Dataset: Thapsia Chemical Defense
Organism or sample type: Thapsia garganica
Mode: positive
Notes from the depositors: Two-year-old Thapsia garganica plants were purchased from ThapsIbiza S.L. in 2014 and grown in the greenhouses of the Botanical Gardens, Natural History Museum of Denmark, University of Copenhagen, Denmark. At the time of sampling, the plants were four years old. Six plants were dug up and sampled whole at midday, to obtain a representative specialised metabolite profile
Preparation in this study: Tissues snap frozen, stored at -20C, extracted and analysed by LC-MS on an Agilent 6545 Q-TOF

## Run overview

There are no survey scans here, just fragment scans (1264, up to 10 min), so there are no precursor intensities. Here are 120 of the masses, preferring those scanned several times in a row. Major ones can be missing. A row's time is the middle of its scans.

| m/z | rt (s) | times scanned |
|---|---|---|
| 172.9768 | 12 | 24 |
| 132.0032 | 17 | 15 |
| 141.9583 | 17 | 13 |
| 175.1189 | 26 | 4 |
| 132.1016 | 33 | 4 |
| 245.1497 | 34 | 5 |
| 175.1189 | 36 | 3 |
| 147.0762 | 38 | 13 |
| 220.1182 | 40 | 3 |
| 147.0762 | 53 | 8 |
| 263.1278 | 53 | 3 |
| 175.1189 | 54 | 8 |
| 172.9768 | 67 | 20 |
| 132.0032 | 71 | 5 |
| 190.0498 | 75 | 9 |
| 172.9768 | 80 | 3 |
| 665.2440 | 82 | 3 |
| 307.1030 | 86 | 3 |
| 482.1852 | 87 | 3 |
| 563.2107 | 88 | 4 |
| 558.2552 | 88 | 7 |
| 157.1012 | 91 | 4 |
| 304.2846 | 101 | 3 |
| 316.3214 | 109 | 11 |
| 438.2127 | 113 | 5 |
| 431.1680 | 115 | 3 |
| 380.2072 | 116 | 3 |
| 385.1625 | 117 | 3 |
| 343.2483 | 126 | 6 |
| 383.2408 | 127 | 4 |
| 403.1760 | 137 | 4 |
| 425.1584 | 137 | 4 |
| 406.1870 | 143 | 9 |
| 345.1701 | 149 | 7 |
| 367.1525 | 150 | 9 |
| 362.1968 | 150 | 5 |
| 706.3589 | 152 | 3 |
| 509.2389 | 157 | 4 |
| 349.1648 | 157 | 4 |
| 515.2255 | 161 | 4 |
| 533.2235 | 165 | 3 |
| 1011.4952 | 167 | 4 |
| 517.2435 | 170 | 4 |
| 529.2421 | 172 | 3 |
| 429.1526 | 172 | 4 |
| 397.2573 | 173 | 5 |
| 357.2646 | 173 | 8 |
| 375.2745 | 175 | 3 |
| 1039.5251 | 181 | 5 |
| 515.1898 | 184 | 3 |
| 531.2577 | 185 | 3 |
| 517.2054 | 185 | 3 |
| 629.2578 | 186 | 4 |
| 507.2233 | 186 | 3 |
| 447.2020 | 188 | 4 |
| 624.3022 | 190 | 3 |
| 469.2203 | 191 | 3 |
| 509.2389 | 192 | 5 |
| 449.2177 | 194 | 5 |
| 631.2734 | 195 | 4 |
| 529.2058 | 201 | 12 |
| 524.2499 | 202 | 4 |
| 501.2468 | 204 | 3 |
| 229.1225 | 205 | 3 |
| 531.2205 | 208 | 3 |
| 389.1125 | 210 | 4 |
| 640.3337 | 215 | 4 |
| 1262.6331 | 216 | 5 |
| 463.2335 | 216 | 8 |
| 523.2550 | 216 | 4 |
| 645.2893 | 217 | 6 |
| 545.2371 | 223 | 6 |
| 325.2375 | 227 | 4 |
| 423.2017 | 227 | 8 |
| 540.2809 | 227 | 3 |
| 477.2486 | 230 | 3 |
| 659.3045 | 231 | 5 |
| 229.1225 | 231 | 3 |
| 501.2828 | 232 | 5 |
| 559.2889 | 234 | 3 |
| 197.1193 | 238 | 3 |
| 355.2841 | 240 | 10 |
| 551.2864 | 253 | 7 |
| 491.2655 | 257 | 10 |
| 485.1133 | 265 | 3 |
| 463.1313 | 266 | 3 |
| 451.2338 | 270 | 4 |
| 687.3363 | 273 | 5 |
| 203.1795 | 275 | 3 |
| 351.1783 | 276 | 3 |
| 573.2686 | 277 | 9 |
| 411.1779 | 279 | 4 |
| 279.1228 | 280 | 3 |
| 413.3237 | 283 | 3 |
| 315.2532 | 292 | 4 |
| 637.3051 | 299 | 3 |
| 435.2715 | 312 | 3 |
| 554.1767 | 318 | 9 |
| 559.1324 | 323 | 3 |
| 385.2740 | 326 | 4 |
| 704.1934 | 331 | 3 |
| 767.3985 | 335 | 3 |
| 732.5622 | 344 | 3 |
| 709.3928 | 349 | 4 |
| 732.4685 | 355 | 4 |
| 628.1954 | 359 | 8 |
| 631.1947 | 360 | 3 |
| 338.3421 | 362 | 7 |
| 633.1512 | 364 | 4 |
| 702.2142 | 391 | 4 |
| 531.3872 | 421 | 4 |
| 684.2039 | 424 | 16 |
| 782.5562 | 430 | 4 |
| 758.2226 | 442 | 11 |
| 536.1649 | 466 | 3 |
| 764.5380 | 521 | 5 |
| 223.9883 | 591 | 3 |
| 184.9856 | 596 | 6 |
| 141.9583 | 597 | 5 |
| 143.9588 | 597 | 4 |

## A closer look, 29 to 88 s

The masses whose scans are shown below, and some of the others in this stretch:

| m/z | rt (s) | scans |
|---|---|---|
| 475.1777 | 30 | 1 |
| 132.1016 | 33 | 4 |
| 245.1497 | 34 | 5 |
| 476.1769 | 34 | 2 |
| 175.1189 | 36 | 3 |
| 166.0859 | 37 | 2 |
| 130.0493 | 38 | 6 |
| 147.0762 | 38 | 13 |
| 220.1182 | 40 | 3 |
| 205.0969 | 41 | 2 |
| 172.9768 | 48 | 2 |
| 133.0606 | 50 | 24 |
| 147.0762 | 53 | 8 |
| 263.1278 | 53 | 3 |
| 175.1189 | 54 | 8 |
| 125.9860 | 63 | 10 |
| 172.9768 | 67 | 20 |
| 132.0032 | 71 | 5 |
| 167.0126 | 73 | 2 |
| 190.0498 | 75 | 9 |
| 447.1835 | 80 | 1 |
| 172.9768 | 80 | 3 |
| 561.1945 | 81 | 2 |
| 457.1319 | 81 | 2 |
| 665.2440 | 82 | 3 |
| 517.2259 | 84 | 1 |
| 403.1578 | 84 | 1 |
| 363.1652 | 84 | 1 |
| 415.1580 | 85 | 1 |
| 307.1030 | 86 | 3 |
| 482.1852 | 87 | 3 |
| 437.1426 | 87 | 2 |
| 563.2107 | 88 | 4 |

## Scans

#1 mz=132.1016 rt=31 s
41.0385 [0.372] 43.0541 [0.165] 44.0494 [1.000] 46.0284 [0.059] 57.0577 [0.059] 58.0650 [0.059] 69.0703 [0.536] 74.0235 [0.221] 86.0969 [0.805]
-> Tentatively Leucine, CC(C)CC(N)C(=O)O or a related isomer (C6H13NO2, [M+H]+). Confidence 0.63. Class: Carboxylic acids and derivatives.
Assigned peaks:
- 41.0385 C3H5+ loss of C3H9NO2
- 43.0541 C3H7+ loss of C3H7NO2
- 44.0494 C2H6N+ loss of C4H8O2
- 46.0284 CH4NO+ loss of C5H10O
- 58.0650 C3H8N+ loss of C3H6O2
- 69.0703 C5H9+ loss of CH5NO2
- 74.0235 C2H4NO2+ loss of C4H10
- 86.0969 C5H12N+ loss of CH2O2

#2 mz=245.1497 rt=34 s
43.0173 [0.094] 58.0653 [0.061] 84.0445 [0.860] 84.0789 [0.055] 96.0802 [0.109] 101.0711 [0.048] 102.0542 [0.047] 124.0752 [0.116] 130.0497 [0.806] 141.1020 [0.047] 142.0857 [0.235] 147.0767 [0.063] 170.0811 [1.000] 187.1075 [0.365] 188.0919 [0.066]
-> Ion C11H21N2O4+, likely [M+H]+ of C11H20N2O4; structure open. Confidence 0.98. Class: Carboxylic acids and derivatives.
Assigned peaks:
- 43.0173 C2H3O+
- 58.0653 C3H8N+
- 84.0445 C4H6NO+
- 96.0802 C6H10N+
- 101.0711 C4H9N2O+
- 102.0542 C4H8NO2+
- 124.0752 C7H10NO+
- 130.0497 C5H8NO3+
- 141.1020 C7H13N2O+
- 142.0857 C7H12NO2+
- 147.0767 C5H11N2O3+ loss of C6H10O
- 170.0811 C8H12NO3+ loss of C3H9NO
- 187.1075 C8H15N2O3+ loss of C3H6O
- 188.0919 C8H14NO4+ loss of C3H7N

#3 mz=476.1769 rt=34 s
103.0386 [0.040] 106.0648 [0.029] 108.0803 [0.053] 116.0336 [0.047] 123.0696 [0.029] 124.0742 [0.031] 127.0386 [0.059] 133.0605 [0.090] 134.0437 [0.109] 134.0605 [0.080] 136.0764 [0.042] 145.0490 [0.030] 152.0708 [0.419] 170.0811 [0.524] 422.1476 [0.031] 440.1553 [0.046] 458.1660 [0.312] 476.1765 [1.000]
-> Tentatively Cc1ncc(COC2OC(COC(=O)CC(C)(O)CC(=O)O)C(O)C(O)C2O)c(CO)c1O or a related isomer (C20H29NO12, [M+H]+). Confidence 0.50.
Structure candidates for C20H29NO12 [M+H]+, most likely first:
- Cc1ncc(COC2OC(COC(=O)CC(C)(O)CC(=O)O)C(O)C(O)C2O)c(CO)c1O, p=23%
- other, p=77%
Assigned peaks:
- 103.0386 C4H7O3+
- 106.0648 C7H8N+
- 108.0803 C7H10N+
- 116.0336 C4H6NO3+
- 124.0742 C7H10NO+
- 127.0386 C6H7O3+
- 134.0437 C4H8NO4+
- 134.0605 C8H8NO+
- 136.0764 C8H10NO+
- 145.0490 C6H9O4+
- 152.0708 C8H10NO2+
- 170.0811 C8H12NO3+
- 440.1553 C20H26NO10+ loss of 2 H2O
- 458.1660 C20H28NO11+ loss of H2O
- 476.1765 precursor

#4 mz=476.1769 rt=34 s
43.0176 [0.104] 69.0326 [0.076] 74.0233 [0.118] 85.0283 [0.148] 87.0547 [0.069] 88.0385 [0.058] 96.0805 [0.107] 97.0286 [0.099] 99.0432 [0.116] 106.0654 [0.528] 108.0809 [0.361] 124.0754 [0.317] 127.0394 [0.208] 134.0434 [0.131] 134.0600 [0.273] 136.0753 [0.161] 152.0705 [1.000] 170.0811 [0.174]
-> Tentatively Cc1ncc(COC2OC(COC(=O)CC(C)(O)CC(=O)O)C(O)C(O)C2O)c(CO)c1O or a related isomer (C20H29NO12, [M+H]+). Confidence 0.50.
Structure candidates for C20H29NO12 [M+H]+, most likely first:
- Cc1ncc(COC2OC(COC(=O)CC(C)(O)CC(=O)O)C(O)C(O)C2O)c(CO)c1O, p=23%
- other, p=77%
Assigned peaks:
- 43.0176 C2H3O+
- 69.0326 C4H5O+
- 74.0233 C2H4NO2+
- 85.0283 C4H5O2+
- 88.0385 C3H6NO2+
- 96.0805 C6H10N+
- 97.0286 C5H5O2+
- 99.0432 C5H7O2+
- 106.0654 C7H8N+
- 108.0809 C7H10N+
- 124.0754 C7H10NO+
- 127.0394 C6H7O3+
- 134.0434 C4H8NO4+
- 134.0600 C8H8NO+
- 136.0753 C8H10NO+
- 152.0705 C8H10NO2+
- 170.0811 C8H12NO3+

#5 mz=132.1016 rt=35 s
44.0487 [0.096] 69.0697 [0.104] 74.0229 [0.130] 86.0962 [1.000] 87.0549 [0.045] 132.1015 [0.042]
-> [M+H]+ of C6H13NO2; probably Leucine, CC(C)CC(N)C(=O)O or a near isomer. Confidence 0.81. Class: Carboxylic acids and derivatives.
Assigned peaks:
- 44.0487 C2H6N+ loss of C4H8O2
- 69.0697 C5H9+ loss of CH5NO2
- 74.0229 C2H4NO2+ loss of C4H10
- 86.0962 C5H12N+ loss of CH2O2
- 132.1015 precursor

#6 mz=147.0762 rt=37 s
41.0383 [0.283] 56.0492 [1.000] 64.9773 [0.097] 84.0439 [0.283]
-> Likely Glutamine, NC(=O)CCC(N)C(=O)O (C5H10N2O3, [M+H]+). Confidence 0.88. Class: Carboxylic acids and derivatives.
Structure candidates for C5H10N2O3 [M+H]+, most likely first:
- Glutamine, NC(=O)CCC(N)C(=O)O, p=88%
- other, p=12%
Assigned peaks:
- 41.0383 C3H5+
- 56.0492 C3H6N+ loss of C2H5NO3
- 84.0439 C4H6NO+ loss of CH5NO2

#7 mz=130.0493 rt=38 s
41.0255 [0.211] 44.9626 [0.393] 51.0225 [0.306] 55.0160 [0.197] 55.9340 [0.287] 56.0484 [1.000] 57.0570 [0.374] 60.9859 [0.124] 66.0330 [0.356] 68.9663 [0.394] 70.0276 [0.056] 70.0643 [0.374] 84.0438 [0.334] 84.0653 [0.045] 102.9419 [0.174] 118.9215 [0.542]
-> Comes out with scan 6, and the two masses fit one molecule, C5H10N2O3, as [M+H]+ there and [M+H-NH3]+ here. That would make the ion C5H8NO3+.
Structure candidates for C5H7NO3 [M+H]+, most likely first:
- Pyroglutamic acid, O=C1CCC(C(=O)O)N1, p=7%
- 1-Pyrroline-4-hydroxy-2-carboxylate, O=C(O)C1=NCC(O)C1, p=3%
- other, p=90%
Assigned peaks:
- 51.0225 C4H3+ loss of CH5NO3
- 56.0484 C3H6N+ loss of C2H2O3
- 66.0330 C4H4N+ loss of CH2O2 + H2O
- 70.0276 C3H4NO+ loss of C2H4O2
- 84.0438 C4H6NO+ loss of CH2O2

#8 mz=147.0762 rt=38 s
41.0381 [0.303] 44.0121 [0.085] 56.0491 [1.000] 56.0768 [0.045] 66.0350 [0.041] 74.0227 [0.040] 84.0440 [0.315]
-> Likely Glutamine, NC(=O)CCC(N)C(=O)O (C5H10N2O3, [M+H]+). Confidence 0.88. Class: Carboxylic acids and derivatives.
Structure candidates for C5H10N2O3 [M+H]+, most likely first:
- Glutamine, NC(=O)CCC(N)C(=O)O, p=88%
- other, p=12%
Assigned peaks:
- 41.0381 C3H5+
- 44.0121 CH2NO+
- 56.0491 C3H6N+ loss of C2H5NO3
- 74.0227 C2H4NO2+ loss of C3H7NO
- 84.0440 C4H6NO+ loss of CH5NO2

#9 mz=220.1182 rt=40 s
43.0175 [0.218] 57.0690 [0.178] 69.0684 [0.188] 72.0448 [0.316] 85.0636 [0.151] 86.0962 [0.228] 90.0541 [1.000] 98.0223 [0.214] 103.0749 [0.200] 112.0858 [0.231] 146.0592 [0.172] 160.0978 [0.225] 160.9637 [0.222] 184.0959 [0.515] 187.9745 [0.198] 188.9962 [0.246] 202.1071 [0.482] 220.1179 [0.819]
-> Likely pantothenic acid, CC(C)(CO)C(O)C(=O)NCCC(=O)O (C9H17NO5, [M+H]+). Confidence 0.78.
Structure candidates for C9H17NO5 [M+H]+, most likely first:
- pantothenic acid, CC(C)(CO)C(O)C(=O)NCCC(=O)O, p=78%
- other, p=22%
Assigned peaks:
- 43.0175 C2H3O+
- 57.0690 C4H9+
- 72.0448 C3H6NO+
- 85.0636 C5H9O+
- 86.0962 C5H12N+
- 90.0541 C3H8NO2+
- 98.0223 C4H4NO2+
- 103.0749 C5H11O2+
- 184.0959 C9H14NO3+ loss of 2 H2O
- 202.1071 C9H16NO4+ loss of H2O
- 220.1179 precursor

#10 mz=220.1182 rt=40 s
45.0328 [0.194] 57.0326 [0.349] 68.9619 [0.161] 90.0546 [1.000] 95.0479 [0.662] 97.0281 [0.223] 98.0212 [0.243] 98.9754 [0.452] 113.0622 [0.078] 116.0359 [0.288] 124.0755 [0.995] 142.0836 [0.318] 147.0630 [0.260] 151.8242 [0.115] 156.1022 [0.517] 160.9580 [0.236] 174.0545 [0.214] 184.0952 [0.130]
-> Tentatively pantothenic acid, CC(C)(CO)C(O)C(=O)NCCC(=O)O (C9H17NO5, [M+H]+). Confidence 0.58.
Structure candidates for C9H17NO5 [M+H]+, most likely first:
- pantothenic acid, CC(C)(CO)C(O)C(=O)NCCC(=O)O, p=58%
- other, p=42%
Assigned peaks:
- 45.0328 C2H5O+
- 57.0326 C3H5O+
- 90.0546 C3H8NO2+
- 95.0479 C6H7O+
- 97.0281 C5H5O2+
- 124.0755 C7H10NO+
- 156.1022 C8H14NO2+ loss of CH2O2 + H2O
- 184.0952 C9H14NO3+ loss of 2 H2O

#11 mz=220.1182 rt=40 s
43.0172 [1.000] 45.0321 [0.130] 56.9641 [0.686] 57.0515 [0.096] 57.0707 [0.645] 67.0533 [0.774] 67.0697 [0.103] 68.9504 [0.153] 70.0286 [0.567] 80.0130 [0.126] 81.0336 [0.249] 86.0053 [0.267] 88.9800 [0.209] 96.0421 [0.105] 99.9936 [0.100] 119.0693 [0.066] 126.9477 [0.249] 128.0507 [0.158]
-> Ion formula probably C9H18NO5+. Confidence 0.86.
Structure candidates for C9H17NO5 [M+H]+, most likely first:
- pantothenic acid, CC(C)(CO)C(O)C(=O)NCCC(=O)O, p=22%
- other, p=78%
Assigned peaks:
- 43.0172 C2H3O+
- 57.0707 C4H9+
- 67.0533 C5H7+
- 70.0286 C3H4NO+
- 80.0130 C4H2NO+
- 81.0336 C5H5O+
- 119.0693 C5H11O3+

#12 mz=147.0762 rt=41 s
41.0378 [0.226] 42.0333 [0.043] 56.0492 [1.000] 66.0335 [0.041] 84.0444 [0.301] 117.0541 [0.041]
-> Likely Glutamine, NC(=O)CCC(N)C(=O)O (C5H10N2O3, [M+H]+). Confidence 0.87. Class: Carboxylic acids and derivatives.
Structure candidates for C5H10N2O3 [M+H]+, most likely first:
- Glutamine, NC(=O)CCC(N)C(=O)O, p=87%
- other, p=13%
Assigned peaks:
- 41.0378 C3H5+
- 42.0333 C2H4N+
- 56.0492 C3H6N+ loss of C2H5NO3
- 66.0335 C4H4N+
- 84.0444 C4H6NO+ loss of CH5NO2

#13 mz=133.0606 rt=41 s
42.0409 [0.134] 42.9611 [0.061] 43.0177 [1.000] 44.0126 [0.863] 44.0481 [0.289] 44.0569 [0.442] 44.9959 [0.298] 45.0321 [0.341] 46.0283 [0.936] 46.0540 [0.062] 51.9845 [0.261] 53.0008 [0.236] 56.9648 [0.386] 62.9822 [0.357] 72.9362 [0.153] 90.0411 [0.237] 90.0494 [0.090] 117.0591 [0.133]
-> Ion C4H9N2O3+, likely [M+H]+ of C4H8N2O3; structure open. Confidence 0.78.
Assigned peaks:
- 43.0177 C2H3O+ loss of C2H6N2O2
- 44.0126 CH2NO+ loss of C3H7NO2
- 44.9959 CHO2+ loss of C3H8N2O
- 46.0283 CH4NO+ loss of C3H5NO2

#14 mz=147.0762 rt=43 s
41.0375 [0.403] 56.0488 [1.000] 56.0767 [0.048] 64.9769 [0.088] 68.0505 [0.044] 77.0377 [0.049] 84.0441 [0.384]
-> Likely Glutamine, NC(=O)CCC(N)C(=O)O (C5H10N2O3, [M+H]+). Confidence 0.88. Class: Carboxylic acids and derivatives.
Structure candidates for C5H10N2O3 [M+H]+, most likely first:
- Glutamine, NC(=O)CCC(N)C(=O)O, p=88%
- other, p=12%
Assigned peaks:
- 41.0375 C3H5+
- 56.0488 C3H6N+ loss of C2H5NO3
- 68.0505 C4H6N+ loss of CH5NO3
- 84.0441 C4H6NO+ loss of CH5NO2

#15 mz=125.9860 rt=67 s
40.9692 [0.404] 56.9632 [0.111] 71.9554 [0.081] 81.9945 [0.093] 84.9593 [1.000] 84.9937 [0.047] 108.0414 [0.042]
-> Reads as inorganic or metal-containing ion. Confidence 0.80.

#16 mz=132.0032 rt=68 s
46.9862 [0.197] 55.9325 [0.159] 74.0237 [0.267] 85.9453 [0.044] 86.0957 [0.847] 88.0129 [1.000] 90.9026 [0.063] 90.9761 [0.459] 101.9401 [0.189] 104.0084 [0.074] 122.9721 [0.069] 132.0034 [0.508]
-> Likely salt cluster ion: C3H4NO2Na2+. This scan alone may not settle the call. Confidence 0.95.

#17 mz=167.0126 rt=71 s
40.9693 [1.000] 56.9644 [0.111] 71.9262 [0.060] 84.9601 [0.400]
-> Reads as inorganic or metal-containing ion. Confidence 0.80.

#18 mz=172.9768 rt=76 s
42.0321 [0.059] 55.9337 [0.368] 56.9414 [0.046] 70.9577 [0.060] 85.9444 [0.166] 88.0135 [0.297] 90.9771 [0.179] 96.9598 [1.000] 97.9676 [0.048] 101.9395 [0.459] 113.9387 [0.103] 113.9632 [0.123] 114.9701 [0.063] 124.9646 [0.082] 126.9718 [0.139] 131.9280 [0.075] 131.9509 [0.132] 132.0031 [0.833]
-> Reads as inorganic or metal-containing ion. Confidence 0.80.

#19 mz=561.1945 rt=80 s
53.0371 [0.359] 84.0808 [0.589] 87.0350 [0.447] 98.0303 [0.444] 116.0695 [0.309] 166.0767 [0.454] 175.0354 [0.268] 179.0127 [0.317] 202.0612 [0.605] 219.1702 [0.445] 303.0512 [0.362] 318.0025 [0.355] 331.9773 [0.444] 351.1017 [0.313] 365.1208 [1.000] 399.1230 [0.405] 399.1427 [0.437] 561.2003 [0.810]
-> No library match. No confident formula. Mass differences fit C6H10O5 to 399.1427. By mass alone: 116.0695 C5H10NO2+, 84.0808 C5H10N+. Possible markers: 84.0808 (lysine or pipecolate immonium).

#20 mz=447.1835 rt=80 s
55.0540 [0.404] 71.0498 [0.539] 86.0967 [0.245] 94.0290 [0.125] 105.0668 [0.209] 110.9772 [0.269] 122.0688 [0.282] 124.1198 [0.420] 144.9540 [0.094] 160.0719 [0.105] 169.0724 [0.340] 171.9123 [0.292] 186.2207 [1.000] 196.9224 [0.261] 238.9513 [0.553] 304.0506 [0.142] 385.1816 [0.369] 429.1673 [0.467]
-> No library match. No confident formula. By mass alone: 94.0290 C5H4NO+, 86.0967 C5H12N+, 71.0498 C4H7O+, 55.0540 C4H7+. Possible markers: 86.0967 (leucine or isoleucine immonium).

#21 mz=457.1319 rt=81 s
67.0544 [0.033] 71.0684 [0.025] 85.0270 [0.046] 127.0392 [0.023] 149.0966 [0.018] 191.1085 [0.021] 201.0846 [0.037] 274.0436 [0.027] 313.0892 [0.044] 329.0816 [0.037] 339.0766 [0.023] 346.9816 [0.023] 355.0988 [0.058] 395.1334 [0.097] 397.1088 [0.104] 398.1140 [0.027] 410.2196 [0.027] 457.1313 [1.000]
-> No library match. No confident formula. Mass differences fit C2H4O2 to 397.1088. By mass alone: 149.0966 C10H13O+, 127.0392 C6H7O3+, 67.0544 C5H7+.

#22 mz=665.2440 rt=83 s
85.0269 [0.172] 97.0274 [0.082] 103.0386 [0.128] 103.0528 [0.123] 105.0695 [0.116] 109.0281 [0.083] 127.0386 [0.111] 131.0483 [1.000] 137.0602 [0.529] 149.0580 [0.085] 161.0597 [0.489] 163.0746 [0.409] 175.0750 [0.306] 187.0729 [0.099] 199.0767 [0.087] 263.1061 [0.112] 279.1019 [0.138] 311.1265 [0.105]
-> Ion C32H41O15+, likely [M+H]+ of C32H40O15; structure open. Confidence 0.75.
Assigned peaks:
- 97.0274 C5H5O2+
- 103.0386 C4H7O3+
- 103.0528 C8H7+
- 105.0695 C8H9+
- 109.0281 C6H5O2+
- 127.0386 C6H7O3+
- 131.0483 C9H7O+
- 137.0602 C8H9O2+
- 161.0597 C10H9O2+
- 163.0746 C10H11O2+
- 175.0750 C11H11O2+
- 263.1061 C18H15O2+
- 279.1019 C18H15O3+
- 311.1265 C19H19O4+

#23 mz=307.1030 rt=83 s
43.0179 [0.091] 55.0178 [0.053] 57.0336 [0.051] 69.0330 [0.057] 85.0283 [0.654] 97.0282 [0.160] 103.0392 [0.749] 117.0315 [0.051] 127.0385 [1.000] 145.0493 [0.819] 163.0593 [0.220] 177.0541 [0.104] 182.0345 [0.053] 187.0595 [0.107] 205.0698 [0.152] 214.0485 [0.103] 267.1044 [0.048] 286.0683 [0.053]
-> Ion formula C12H19O9+; adduct and structure open. Confidence 1.00.
Assigned peaks:
- 43.0179 C2H3O+
- 55.0178 C3H3O+
- 57.0336 C3H5O+
- 69.0330 C4H5O+
- 85.0283 C4H5O2+
- 97.0282 C5H5O2+
- 103.0392 C4H7O3+
- 127.0385 C6H7O3+
- 145.0493 C6H9O4+
- 163.0593 C6H11O5+
- 177.0541 C10H9O3+
- 187.0595 C8H11O5+
- 205.0698 C8H13O6+

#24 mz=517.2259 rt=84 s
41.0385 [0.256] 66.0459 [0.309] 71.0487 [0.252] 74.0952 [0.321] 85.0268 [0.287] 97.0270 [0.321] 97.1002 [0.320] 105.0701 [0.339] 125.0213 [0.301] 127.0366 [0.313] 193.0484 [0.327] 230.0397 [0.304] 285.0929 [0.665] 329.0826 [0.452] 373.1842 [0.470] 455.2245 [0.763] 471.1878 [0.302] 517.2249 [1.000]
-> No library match. No confident formula. By mass alone: 105.0701 C8H9+, 97.1002 C7H13+, 74.0952 C4H12N+, 41.0385 C3H5+.

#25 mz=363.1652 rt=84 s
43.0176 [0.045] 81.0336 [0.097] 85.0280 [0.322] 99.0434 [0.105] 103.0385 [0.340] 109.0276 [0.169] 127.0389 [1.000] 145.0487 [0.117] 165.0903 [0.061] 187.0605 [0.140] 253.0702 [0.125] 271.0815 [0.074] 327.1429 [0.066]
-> Ion formula probably C16H27O9+. Confidence 0.89.
Assigned peaks:
- 43.0176 C2H3O+
- 81.0336 C5H5O+
- 85.0280 C4H5O2+
- 99.0434 C5H7O2+
- 103.0385 C4H7O3+
- 109.0276 C6H5O2+
- 127.0389 C6H7O3+
- 145.0487 C6H9O4+
- 165.0903 C10H13O2+
- 187.0605 C8H11O5+
- 327.1429 C16H23O7+ loss of 2 H2O

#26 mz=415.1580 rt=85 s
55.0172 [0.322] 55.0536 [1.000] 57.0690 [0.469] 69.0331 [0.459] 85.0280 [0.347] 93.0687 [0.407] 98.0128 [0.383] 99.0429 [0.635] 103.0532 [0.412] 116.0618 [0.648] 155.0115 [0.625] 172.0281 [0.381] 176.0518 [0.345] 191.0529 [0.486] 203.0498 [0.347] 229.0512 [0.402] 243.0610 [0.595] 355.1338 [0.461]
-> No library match. No confident formula. By mass alone: 85.0280 C4H5O2+, 57.0690 C4H9+, 55.0536 C4H7+, 55.0172 C3H3O+.

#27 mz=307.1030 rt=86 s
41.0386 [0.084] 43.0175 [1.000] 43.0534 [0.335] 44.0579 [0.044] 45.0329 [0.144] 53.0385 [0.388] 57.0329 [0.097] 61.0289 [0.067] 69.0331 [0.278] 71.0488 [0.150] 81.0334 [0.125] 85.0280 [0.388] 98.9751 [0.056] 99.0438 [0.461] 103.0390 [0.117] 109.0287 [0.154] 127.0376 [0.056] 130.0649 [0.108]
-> Ion formula C12H19O9+; adduct and structure open. This scan alone may not settle the call. Confidence 0.98.
Assigned peaks:
- 41.0386 C3H5+
- 43.0175 C2H3O+
- 43.0534 C3H7+
- 45.0329 C2H5O+
- 53.0385 C4H5+
- 57.0329 C3H5O+
- 61.0289 C2H5O2+
- 69.0331 C4H5O+
- 71.0488 C4H7O+
- 81.0334 C5H5O+
- 85.0280 C4H5O2+
- 99.0438 C5H7O2+
- 103.0390 C4H7O3+
- 109.0287 C6H5O2+
- 127.0376 C6H7O3+

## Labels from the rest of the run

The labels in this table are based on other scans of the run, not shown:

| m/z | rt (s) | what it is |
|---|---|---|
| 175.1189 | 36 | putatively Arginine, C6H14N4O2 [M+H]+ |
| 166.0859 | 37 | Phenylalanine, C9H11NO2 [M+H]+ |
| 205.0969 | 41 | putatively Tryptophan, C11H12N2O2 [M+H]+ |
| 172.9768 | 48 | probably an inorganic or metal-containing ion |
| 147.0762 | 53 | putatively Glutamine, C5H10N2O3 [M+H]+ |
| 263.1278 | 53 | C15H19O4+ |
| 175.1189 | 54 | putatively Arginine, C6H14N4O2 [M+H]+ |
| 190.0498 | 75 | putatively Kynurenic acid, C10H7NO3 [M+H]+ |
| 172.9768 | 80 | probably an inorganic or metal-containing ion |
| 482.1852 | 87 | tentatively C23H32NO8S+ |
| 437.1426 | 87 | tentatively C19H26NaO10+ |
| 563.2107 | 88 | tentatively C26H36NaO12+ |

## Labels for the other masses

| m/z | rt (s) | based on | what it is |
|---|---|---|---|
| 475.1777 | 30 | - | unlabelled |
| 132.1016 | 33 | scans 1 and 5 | likely Leucine or an isomer, C6H13NO2 [M+H]+ |
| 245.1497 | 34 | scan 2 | probably C11H20N2O4 [M+H]+ |
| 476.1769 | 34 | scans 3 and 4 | tentatively Cc1ncc(COC2OC(COC(=O)CC(C)(O)CC(=O)O)C(O)C(O)C2O)c(CO)c1O or an isomer, C20H29NO12 [M+H]+ |
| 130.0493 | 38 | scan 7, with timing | probably [M+H-NH3]+ of the molecule that gives 147.0762 (likely Glutamine) |
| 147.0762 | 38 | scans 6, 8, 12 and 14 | likely Glutamine, C5H10N2O3 [M+H]+ |
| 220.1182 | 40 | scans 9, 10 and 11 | likely pantothenic acid, C9H17NO5 [M+H]+ |
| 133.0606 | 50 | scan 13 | probably C4H8N2O3 [M+H]+ |
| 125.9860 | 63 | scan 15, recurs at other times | probably an inorganic or metal-containing ion (perhaps background, or a peak's tail) |
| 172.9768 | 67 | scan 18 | probably an inorganic or metal-containing ion |
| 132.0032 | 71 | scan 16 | probably a salt cluster ion |
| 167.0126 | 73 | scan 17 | probably an inorganic or metal-containing ion |
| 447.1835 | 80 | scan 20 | unlabelled |
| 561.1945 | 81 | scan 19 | unlabelled |
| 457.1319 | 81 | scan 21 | unlabelled |
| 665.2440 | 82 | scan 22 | probably C32H40O15 [M+H]+ |
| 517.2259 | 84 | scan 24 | unlabelled |
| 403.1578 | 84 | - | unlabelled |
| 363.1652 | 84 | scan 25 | tentatively C16H27O9+ |
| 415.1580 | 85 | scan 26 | unlabelled |
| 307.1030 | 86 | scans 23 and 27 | C12H19O9+ |

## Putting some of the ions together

- At 38 s, 2 masses probably come from one molecule, likely Glutamine (C5H10N2O3): 147.0762 [M+H]+ and 130.0493 [M+H-NH3]+.